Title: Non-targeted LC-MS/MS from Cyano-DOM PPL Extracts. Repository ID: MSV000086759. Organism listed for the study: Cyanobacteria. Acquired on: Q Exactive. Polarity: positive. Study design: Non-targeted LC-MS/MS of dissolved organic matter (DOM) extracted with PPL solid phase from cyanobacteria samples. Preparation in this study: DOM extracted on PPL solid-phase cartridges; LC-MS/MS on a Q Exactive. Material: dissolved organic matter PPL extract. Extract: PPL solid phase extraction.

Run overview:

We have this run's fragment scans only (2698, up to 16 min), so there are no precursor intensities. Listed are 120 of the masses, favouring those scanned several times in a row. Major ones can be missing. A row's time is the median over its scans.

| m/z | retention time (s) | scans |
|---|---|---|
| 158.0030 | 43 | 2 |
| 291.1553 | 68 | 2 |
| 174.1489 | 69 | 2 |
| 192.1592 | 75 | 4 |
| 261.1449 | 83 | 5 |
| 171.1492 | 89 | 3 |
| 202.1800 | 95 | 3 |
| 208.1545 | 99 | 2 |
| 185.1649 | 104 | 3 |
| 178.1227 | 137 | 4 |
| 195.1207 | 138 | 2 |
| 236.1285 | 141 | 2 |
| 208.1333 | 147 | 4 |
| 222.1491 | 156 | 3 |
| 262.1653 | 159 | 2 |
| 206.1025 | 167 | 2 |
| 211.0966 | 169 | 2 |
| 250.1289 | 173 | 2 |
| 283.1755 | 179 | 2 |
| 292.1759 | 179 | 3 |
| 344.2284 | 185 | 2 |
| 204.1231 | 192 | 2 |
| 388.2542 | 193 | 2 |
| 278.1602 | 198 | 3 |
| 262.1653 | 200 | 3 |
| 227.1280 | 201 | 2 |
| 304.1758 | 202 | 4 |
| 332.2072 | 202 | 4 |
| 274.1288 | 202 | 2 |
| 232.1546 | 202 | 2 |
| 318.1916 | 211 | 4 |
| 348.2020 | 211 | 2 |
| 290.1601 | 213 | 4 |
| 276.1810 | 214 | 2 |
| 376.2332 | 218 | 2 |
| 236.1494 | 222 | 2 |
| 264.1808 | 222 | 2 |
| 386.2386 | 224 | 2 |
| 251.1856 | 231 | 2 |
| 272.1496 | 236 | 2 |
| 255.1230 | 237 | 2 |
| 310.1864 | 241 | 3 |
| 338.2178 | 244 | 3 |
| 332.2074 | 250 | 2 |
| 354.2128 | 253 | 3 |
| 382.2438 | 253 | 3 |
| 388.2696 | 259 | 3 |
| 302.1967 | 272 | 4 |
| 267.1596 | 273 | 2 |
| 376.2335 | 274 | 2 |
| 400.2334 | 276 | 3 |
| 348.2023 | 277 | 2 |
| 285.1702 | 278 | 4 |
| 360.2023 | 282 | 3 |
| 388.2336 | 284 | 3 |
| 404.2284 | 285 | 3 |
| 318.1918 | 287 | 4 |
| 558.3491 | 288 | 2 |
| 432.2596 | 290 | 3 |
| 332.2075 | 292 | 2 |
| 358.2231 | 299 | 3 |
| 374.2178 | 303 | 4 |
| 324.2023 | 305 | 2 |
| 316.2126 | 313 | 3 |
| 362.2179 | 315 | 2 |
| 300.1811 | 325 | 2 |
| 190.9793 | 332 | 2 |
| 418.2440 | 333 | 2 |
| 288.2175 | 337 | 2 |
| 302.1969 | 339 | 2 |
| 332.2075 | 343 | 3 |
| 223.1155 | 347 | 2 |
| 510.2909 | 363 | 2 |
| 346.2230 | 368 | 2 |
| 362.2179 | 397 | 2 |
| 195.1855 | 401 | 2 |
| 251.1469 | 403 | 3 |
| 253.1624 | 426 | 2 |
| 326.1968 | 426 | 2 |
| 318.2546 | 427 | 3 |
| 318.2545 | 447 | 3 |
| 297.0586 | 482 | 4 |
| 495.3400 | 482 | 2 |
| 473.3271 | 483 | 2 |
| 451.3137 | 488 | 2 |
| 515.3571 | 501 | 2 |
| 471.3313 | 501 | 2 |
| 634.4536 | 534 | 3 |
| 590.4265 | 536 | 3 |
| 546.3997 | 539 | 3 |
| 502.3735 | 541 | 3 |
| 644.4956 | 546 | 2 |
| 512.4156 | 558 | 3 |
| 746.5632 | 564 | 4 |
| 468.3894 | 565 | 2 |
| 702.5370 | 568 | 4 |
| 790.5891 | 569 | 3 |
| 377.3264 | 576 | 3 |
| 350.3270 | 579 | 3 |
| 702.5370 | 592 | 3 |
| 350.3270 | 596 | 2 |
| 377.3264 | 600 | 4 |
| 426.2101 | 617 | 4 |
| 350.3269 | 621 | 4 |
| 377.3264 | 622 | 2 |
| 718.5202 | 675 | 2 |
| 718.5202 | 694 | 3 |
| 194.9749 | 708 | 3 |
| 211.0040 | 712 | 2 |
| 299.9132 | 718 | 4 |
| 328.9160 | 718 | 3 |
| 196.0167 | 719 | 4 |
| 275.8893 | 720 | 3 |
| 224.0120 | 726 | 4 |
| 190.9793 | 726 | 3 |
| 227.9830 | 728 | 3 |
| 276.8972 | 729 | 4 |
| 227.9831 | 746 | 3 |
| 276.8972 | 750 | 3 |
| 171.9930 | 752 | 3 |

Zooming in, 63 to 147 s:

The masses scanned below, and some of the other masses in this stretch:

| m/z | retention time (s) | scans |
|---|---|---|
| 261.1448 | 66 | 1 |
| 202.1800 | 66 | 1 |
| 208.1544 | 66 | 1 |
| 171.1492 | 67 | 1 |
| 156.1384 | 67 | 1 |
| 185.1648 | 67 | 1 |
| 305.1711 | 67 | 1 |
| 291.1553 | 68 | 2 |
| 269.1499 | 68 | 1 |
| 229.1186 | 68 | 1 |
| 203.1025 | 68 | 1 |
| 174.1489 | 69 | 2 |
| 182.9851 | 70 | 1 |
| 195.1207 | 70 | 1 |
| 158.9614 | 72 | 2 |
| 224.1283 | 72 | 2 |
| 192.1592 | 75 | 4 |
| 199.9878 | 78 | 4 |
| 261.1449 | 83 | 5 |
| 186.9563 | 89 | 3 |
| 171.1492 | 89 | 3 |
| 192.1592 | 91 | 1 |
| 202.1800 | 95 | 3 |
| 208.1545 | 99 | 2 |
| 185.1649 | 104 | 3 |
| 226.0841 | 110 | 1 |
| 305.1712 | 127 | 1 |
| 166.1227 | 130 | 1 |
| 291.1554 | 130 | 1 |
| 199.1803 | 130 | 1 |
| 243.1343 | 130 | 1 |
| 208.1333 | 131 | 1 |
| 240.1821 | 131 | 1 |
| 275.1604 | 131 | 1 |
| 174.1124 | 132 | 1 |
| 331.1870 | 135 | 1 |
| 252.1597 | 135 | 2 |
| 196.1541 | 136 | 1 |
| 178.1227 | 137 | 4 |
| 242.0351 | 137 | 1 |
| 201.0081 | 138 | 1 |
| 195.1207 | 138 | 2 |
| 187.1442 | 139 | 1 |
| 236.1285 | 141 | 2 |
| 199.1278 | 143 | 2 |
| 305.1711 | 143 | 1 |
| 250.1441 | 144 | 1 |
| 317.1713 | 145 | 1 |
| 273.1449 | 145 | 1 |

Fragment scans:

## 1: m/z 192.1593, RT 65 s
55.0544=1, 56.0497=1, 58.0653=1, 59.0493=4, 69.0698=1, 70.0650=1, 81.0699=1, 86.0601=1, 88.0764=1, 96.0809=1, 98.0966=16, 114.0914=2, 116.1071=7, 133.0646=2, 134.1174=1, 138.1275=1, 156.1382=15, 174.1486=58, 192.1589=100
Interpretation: Level 2: Triisopropanolamine | C9H21NO3 | [M+H]+ | CC(O)CN(CC(C)O)CC(C)O.
Annotated peaks: 192.1589 C9H22NO3+ (precursor) | 174.1486 C9H20NO2+ loss of H2O | 156.1382 C9H18NO+ loss of 2 H2O | 138.1275 C9H16N+ loss of 3 H2O | 116.1071 C6H14NO+ loss of C3H8O2 | 114.0914 C6H12NO+ | 98.0966 C6H12N+ | 96.0809 C6H10N+ | 81.0699 C6H9+ | 59.0493 C3H7O+ loss of C6H15NO2

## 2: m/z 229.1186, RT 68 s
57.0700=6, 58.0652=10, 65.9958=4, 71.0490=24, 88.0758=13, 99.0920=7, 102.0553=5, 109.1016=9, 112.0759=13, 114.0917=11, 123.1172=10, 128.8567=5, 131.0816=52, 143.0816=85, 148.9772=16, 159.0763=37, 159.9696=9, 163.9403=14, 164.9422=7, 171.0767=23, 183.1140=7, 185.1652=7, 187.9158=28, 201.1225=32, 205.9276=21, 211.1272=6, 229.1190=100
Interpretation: Ion C10H17N2O4+, likely [M+H]+ of C10H16N2O4; structure open.
Annotated peaks: 229.1190 C10H17N2O4+ (precursor) | 201.1225 C9H17N2O3+ loss of CO | 183.1140 C9H15N2O2+ loss of CH2O2 | 171.0767 C7H11N2O3+ loss of C3H6O | 159.0763 C6H11N2O3+ loss of C4H6O | 143.0816 C6H11N2O2+ loss of C4H6O2 | 131.0816 C5H11N2O2+ loss of C5H6O2 | 123.1172 C9H15+ loss of CH2N2O4 | 114.0917 C6H12NO+ loss of C4H5NO3 | 112.0759 C6H10NO+ loss of C4H7NO3 | 109.1016 C8H13+ loss of C2H4N2O4 | 102.0553 C4H8NO2+ loss of C6H9NO2 | 99.0920 C5H11N2+ loss of C5H6O4 | 88.0758 C4H10NO+ loss of C6H7NO3 | 71.0490 C4H7O+ loss of C6H10N2O3 | 58.0652 C3H8N+ loss of C7H9NO4 | 57.0700 C4H9+ loss of C6H8N2O4

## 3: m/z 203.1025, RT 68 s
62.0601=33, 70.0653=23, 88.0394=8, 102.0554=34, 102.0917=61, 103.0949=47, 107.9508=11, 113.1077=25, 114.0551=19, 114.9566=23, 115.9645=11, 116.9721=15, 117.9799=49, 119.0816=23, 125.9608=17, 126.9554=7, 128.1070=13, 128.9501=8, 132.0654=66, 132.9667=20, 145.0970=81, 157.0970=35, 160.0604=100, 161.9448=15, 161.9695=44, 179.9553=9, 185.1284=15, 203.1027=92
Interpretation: Ion C8H15N2O4+, likely [M+H]+ of C8H14N2O4; structure open. Likely class: Carboxylic acids and derivatives.
Ranked candidates for C8H14N2O4 [M+H]+: 2-[4-(carboxymethyl)piperazin-1-yl]acetic acid, O=C(O)CN1CCN(CC(=O)O)CC1, p=0.08 | H-Ala-Hyp-OH, CC(N)C(=O)N1CC(O)CC1C(=O)O, p=0.07 | something else, p=0.85
Annotated peaks: 203.1027 C8H15N2O4+ (precursor) | 160.0604 C6H10NO4+ loss of C2H5N | 157.0970 C7H13N2O2+ loss of CH2O2 | 145.0970 C6H13N2O2+ loss of C2H2O2 | 132.0654 C5H10NO3+ loss of C3H5NO | 128.1070 C7H14NO+ loss of CHNO3 | 119.0816 C4H11N2O2+ loss of C4H4O2 | 114.0551 C5H8NO2+ loss of C3H7NO2 | 113.1077 C6H13N2+ loss of C2H2O4 | 102.0917 C5H12NO+ loss of C3H3NO3 | 102.0554 C4H8NO2+ loss of C4H7NO2 | 88.0394 C3H6NO2+ loss of C5H9NO2 | 70.0653 C4H8N+ loss of C4H7NO4 | 62.0601 C2H8NO+ loss of C6H7NO3

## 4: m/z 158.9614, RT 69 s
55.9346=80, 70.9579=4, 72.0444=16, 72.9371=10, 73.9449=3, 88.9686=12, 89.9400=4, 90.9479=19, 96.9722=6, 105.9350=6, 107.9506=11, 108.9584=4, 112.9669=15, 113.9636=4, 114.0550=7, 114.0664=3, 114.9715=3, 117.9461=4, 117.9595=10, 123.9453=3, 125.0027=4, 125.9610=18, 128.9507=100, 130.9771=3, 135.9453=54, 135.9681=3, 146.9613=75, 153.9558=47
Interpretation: Reads as salt cluster ion.

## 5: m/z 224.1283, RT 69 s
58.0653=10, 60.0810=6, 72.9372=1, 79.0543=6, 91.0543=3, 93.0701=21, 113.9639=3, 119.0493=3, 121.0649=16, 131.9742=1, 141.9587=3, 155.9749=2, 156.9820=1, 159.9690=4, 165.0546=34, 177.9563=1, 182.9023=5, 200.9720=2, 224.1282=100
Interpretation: Composition C12H18NO3+; not identified further.
Annotated peaks: 224.1282 C12H18NO3+ (precursor) | 165.0546 C9H9O3+ loss of C3H9N | 121.0649 C8H9O+ loss of C4H9NO2 | 119.0493 C8H7O+ loss of C4H11NO2 | 93.0701 C7H9+ loss of C5H9NO3 | 91.0543 C7H7+ loss of C5H11NO3 | 79.0543 C6H7+ loss of C6H11NO3 | 60.0810 C3H10N+ loss of C9H8O3 | 58.0653 C3H8N+ loss of C9H10O3

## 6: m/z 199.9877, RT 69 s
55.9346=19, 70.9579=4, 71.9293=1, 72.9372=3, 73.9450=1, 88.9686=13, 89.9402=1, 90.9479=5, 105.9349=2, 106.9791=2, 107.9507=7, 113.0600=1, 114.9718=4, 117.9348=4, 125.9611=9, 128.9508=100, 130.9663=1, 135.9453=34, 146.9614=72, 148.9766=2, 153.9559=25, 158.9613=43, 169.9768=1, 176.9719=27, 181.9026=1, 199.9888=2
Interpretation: Reads as inorganic or metal-containing ion.

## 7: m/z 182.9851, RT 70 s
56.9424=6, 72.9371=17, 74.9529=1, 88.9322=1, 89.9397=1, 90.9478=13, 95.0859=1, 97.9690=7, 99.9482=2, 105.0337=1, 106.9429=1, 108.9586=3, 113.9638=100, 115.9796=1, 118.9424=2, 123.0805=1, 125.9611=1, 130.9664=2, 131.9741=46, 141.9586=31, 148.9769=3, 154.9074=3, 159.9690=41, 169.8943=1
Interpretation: Reads as inorganic or metal-containing ion.

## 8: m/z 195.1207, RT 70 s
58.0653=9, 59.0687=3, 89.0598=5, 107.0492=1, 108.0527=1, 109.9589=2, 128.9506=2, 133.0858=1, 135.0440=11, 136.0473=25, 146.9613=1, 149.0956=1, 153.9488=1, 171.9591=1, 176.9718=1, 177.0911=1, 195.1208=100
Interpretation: Composition C11H16NO2+; not identified further. The selected precursor is its M+1 isotope peak.

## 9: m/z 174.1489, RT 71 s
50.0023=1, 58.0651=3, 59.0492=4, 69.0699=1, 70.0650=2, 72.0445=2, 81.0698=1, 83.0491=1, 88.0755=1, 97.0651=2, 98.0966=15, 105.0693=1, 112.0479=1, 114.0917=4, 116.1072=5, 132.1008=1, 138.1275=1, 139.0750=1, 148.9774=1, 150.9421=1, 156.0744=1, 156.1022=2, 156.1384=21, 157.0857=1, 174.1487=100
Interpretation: Composition C9H20NO2+; not identified further.
Annotated peaks: 174.1487 C9H20NO2+ (precursor) | 156.1384 C9H18NO+ loss of H2O | 138.1275 C9H16N+ loss of 2 H2O | 116.1072 C6H14NO+ loss of C3H6O | 114.0917 C6H12NO+ loss of C3H8O | 98.0966 C6H12N+ loss of C3H8O2 | 97.0651 C6H9O+ | 88.0755 C4H10NO+ loss of C5H10O | 81.0698 C6H9+ | 72.0445 C3H6NO+ loss of C6H14O | 70.0650 C4H8N+ loss of C5H12O2 | 59.0492 C3H7O+ loss of C6H13NO | 58.0651 C3H8N+ loss of C6H12O2

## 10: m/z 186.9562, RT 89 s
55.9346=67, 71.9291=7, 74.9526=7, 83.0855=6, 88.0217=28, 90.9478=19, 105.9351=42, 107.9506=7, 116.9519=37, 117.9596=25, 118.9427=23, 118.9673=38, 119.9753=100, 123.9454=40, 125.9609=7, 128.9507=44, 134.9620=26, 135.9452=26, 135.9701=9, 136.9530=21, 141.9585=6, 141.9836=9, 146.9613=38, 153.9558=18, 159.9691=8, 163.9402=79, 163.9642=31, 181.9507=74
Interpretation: Reads as inorganic or metal-containing ion.

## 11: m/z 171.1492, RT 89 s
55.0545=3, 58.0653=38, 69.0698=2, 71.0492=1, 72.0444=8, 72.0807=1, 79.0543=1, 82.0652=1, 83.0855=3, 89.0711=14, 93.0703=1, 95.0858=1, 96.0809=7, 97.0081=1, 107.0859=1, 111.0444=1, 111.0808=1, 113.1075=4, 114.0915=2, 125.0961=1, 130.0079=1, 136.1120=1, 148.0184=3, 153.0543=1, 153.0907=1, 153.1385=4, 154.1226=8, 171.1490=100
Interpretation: Ion C9H19N2O+, likely [M+H]+ of C9H18N2O; structure open.
Ranked candidates for C9H18N2O [M+H]+: CC1(C)CC(=NO)CC(C)(C)N1, p=0.10 | something else, p=0.90
Annotated peaks: 171.1490 C9H19N2O+ (precursor) | 154.1226 C9H16NO+ loss of NH3 | 153.1385 C9H17N2+ loss of H2O | 114.0915 C6H12NO+ loss of C3H7N | 113.1075 C6H13N2+ loss of C3H6O | 96.0809 C6H10N+ loss of C3H9NO | 89.0711 C3H9N2O+ loss of C6H10 | 83.0855 C6H11+ loss of C3H8N2O | 72.0444 C3H6NO+ loss of C6H13N | 69.0698 C5H9+ loss of C4H10N2O | 58.0653 C3H8N+ loss of C6H11NO | 55.0545 C4H7+ loss of C5H12N2O

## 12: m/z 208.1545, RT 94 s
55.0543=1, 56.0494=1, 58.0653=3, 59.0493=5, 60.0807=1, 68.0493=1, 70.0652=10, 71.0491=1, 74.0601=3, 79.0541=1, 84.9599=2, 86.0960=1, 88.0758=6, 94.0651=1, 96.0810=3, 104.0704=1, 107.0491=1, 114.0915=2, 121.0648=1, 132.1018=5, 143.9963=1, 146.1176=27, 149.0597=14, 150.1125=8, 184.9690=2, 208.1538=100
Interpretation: Composition C9H22NO4+; not identified further.
Ranked candidates for C9H22NO4 [M]+: tris(2-hydroxyethyl)-(2-hydroxypropyl)azanium, CC(O)C[N+](CCO)(CCO)CCO, p=0.19 | something else, p=0.81
Annotated peaks: 208.1538 C9H22NO4+ (precursor) | 150.1125 C6H16NO3+ loss of C3H6O | 146.1176 C7H16NO2+ loss of C2H6O2 | 132.1018 C6H14NO2+ loss of C3H8O2 | 114.0915 C6H12NO+ | 96.0810 C6H10N+ | 88.0758 C4H10NO+ loss of C5H12O3 | 74.0601 C3H8NO+ loss of C6H14O3 | 70.0652 C4H8N+ | 60.0807 C3H10N+ loss of C6H12O4 | 59.0493 C3H7O+ loss of C6H15NO3 | 58.0653 C3H8N+ loss of C6H14O4

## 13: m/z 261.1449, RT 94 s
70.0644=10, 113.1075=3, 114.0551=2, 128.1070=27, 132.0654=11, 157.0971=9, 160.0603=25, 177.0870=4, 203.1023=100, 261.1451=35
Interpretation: Ion C11H21N2O5+, likely [M+H]+ of C11H20N2O5; structure open.
Ranked candidates for C11H20N2O5 [M+H]+: CC(=O)CC(C)NCCN(CC(=O)O)CC(=O)O (in silico), p=0.14 | something else, p=0.86
Annotated peaks: 261.1451 C11H21N2O5+ (precursor) | 203.1023 C8H15N2O4+ loss of C3H6O | 177.0870 C6H13N2O4+ loss of C5H8O | 160.0603 C6H10NO4+ loss of C5H11NO | 157.0971 C7H13N2O2+ loss of C4H8O3 | 132.0654 C5H10NO3+ loss of C6H11NO2 | 128.1070 C7H14NO+ loss of C4H7NO4 | 70.0644 C4H8N+ loss of C7H13NO5

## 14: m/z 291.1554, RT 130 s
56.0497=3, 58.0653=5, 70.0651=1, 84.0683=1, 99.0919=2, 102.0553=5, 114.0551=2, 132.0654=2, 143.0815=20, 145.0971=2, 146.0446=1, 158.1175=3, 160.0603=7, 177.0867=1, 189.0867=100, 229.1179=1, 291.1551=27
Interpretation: Ion C12H23N2O6+, likely [M+H]+ of C12H22N2O6; structure open.
Annotated peaks: 291.1551 C12H23N2O6+ (precursor) | 189.0867 C7H13N2O4+ loss of C5H10O2 | 160.0603 C6H10NO4+ loss of C6H13NO2 | 143.0815 C6H11N2O2+ loss of C6H12O4 | 102.0553 C4H8NO2+ loss of C8H15NO4 | 58.0653 C3H8N+

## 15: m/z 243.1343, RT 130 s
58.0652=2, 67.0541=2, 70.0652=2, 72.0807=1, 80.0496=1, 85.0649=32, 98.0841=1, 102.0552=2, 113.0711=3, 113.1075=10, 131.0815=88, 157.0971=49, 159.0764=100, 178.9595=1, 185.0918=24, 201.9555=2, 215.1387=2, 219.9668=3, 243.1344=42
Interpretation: Ion C11H19N2O4+, likely [M+H]+ of C11H18N2O4; structure open. Likely class: Carboxylic acids and derivatives.
Annotated peaks: 243.1344 C11H19N2O4+ (precursor) | 185.0918 C8H13N2O3+ loss of C3H6O | 159.0764 C6H11N2O3+ loss of C5H8O | 157.0971 C7H13N2O2+ loss of C4H6O2 | 131.0815 C5H11N2O2+ loss of C6H8O2 | 113.1075 C6H13N2+ loss of C5H6O4 | 85.0649 C5H9O+ loss of C6H10N2O3

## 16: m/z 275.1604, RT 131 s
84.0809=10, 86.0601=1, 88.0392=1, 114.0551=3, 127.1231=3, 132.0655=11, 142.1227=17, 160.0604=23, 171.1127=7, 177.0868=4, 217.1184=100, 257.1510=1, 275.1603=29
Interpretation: Ion C12H23N2O5+, likely [M+H]+ of C12H22N2O5; structure open. Likely class: Carboxylic acids and derivatives.
Annotated peaks: 275.1603 C12H23N2O5+ (precursor) | 217.1184 C9H17N2O4+ loss of C3H6O | 177.0868 C6H13N2O4+ loss of C6H10O | 171.1127 C8H15N2O2+ loss of C4H8O3 | 160.0604 C6H10NO4+ loss of C6H13NO | 142.1227 C8H16NO+ loss of C4H7NO4 | 132.0655 C5H10NO3+ loss of C7H13NO2 | 84.0809 C5H10N+ loss of C7H13NO5

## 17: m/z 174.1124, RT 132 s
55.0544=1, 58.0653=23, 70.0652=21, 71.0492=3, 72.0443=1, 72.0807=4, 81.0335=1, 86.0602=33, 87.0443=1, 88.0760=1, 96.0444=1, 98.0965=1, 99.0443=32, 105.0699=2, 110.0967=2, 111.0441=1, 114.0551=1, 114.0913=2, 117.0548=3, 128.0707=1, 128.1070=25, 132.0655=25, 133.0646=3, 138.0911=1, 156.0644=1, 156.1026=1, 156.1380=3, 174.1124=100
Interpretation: Ion C8H16NO3+, likely [M+H]+ of C8H15NO3; structure open.
Annotated peaks: 174.1124 C8H16NO3+ (precursor) | 132.0655 C5H10NO3+ loss of C3H6 | 128.1070 C7H14NO+ loss of CH2O2 | 128.0707 C6H10NO2+ loss of C2H6O | 117.0548 C5H9O3+ loss of C3H7N | 114.0913 C6H12NO+ loss of C2H4O2 | 110.0967 C7H12N+ loss of CH2O2 + H2O | 99.0443 C5H7O2+ loss of C3H9NO | 86.0602 C4H8NO+ loss of C4H8O2 | 72.0807 C4H10N+ loss of C4H6O3 | 71.0492 C4H7O+ loss of C4H9NO2 | 70.0652 C4H8N+ loss of C4H8O3 | 58.0653 C3H8N+ loss of C5H8O3

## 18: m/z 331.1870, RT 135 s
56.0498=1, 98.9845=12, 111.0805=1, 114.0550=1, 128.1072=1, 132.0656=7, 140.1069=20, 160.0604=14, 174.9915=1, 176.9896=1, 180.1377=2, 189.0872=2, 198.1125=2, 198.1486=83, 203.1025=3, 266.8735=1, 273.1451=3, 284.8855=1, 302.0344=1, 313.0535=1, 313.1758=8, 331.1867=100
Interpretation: Formula only (level 4): C15H26N2O6, [M+H]+.
Annotated peaks: 331.1867 C15H27N2O6+ (precursor) | 313.1758 C15H25N2O5+ loss of H2O | 273.1451 C12H21N2O5+ loss of C3H6O | 203.1025 C8H15N2O4+ loss of C7H12O2 | 198.1486 C11H20NO2+ loss of C4H7NO4 | 160.0604 C6H10NO4+ loss of C9H17NO2 | 140.1069 C8H14NO+ loss of C7H13NO5 | 132.0656 C5H10NO3+ loss of C10H17NO3

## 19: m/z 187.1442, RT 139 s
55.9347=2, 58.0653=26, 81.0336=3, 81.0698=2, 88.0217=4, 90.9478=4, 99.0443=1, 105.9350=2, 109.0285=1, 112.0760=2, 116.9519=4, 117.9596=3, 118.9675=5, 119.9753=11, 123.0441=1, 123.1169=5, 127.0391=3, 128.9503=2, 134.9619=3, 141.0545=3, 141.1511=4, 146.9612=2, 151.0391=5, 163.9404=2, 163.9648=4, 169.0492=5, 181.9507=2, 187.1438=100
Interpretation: Best ion formula, uncertain: C9H19N2O2+. The call may need more than this one scan.

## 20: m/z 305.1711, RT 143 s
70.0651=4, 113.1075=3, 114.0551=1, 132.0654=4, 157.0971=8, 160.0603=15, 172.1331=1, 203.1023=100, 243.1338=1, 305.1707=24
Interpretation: Ion C13H25N2O6+, likely [M+H]+ of C13H24N2O6; structure open. Likely class: Carboxylic acids and derivatives.
Annotated peaks: 305.1707 C13H25N2O6+ (precursor) | 203.1023 C8H15N2O4+ loss of C5H10O2 | 160.0603 C6H10NO4+ loss of C7H15NO2 | 157.0971 C7H13N2O2+ loss of C6H12O4 | 132.0654 C5H10NO3+ loss of C8H15NO3 | 70.0651 C4H8N+

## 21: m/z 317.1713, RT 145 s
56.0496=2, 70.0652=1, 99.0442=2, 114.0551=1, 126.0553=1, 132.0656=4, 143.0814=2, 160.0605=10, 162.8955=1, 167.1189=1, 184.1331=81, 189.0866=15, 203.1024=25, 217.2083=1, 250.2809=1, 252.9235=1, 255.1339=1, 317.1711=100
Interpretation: Ion C14H25N2O6+, likely [M+H]+ of C14H24N2O6; structure open. Likely class: Carboxylic acids and derivatives.
Annotated peaks: 317.1711 C14H25N2O6+ (precursor) | 203.1024 C8H15N2O4+ loss of C6H10O2 | 189.0866 C7H13N2O4+ loss of C7H12O2 | 184.1331 C10H18NO2+ loss of C4H7NO4 | 160.0605 C6H10NO4+ loss of C8H15NO2 | 132.0656 C5H10NO3+ loss of C9H15NO3

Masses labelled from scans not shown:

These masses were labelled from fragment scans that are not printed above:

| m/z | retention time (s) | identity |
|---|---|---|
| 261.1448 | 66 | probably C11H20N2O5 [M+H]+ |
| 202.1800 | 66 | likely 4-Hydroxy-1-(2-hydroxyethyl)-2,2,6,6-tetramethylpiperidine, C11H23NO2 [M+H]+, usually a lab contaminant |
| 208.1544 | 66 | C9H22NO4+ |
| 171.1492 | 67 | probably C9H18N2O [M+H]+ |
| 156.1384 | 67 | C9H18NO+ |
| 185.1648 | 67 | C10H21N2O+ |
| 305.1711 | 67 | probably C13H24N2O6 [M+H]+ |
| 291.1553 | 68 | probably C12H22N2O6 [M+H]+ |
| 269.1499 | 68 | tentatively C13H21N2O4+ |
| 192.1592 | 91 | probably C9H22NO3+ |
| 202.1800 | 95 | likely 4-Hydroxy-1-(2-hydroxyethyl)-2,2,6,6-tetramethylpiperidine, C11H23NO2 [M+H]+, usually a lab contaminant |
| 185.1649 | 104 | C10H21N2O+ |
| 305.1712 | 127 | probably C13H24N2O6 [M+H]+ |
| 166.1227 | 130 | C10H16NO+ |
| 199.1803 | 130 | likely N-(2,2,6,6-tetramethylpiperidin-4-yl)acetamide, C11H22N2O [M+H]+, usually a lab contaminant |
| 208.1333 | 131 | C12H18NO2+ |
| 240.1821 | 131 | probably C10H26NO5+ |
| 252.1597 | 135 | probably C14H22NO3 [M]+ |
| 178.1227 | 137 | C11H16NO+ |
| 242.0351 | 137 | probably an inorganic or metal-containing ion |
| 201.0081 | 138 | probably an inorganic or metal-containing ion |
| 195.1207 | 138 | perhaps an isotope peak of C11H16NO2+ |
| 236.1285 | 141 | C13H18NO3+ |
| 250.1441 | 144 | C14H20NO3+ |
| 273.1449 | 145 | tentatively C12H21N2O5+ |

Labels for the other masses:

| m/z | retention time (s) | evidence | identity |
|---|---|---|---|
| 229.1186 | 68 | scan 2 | probably C10H16N2O4 [M+H]+ |
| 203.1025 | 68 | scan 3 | probably C8H14N2O4 [M+H]+ |
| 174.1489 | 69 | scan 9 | C9H20NO2+ |
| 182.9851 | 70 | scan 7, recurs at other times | probably an inorganic or metal-containing ion (perhaps background, or a peak's tail) |
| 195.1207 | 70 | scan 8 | perhaps an isotope peak of C11H16NO2+ |
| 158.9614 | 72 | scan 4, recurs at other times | probably a salt cluster ion (perhaps background, or a peak's tail) |
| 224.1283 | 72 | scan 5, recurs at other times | C12H18NO3+ (perhaps background, or a peak's tail) |
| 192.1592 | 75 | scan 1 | putatively Triisopropanolamine, C9H21NO3 [M+H]+, usually a lab contaminant |
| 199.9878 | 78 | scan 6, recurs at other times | probably an inorganic or metal-containing ion (perhaps background, or a peak's tail) |
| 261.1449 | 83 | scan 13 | probably C11H20N2O5 [M+H]+ |
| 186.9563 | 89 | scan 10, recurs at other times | probably an inorganic or metal-containing ion (perhaps background, or a peak's tail) |
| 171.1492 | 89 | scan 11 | probably C9H18N2O [M+H]+ |
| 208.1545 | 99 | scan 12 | C9H22NO4+ |
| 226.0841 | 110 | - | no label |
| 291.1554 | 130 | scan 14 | probably C12H22N2O6 [M+H]+ |
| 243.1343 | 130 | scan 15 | probably C11H18N2O4 [M+H]+ |
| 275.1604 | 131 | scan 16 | probably C12H22N2O5 [M+H]+ |
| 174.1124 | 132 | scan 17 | probably C8H15NO3 [M+H]+ |
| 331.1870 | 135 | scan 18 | probably C15H26N2O6 [M+H]+ |
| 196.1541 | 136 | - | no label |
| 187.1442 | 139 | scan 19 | tentatively C9H19N2O2+ |
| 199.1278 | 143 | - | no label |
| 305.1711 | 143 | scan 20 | probably C13H24N2O6 [M+H]+ |
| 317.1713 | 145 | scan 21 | probably C14H24N2O6 [M+H]+ |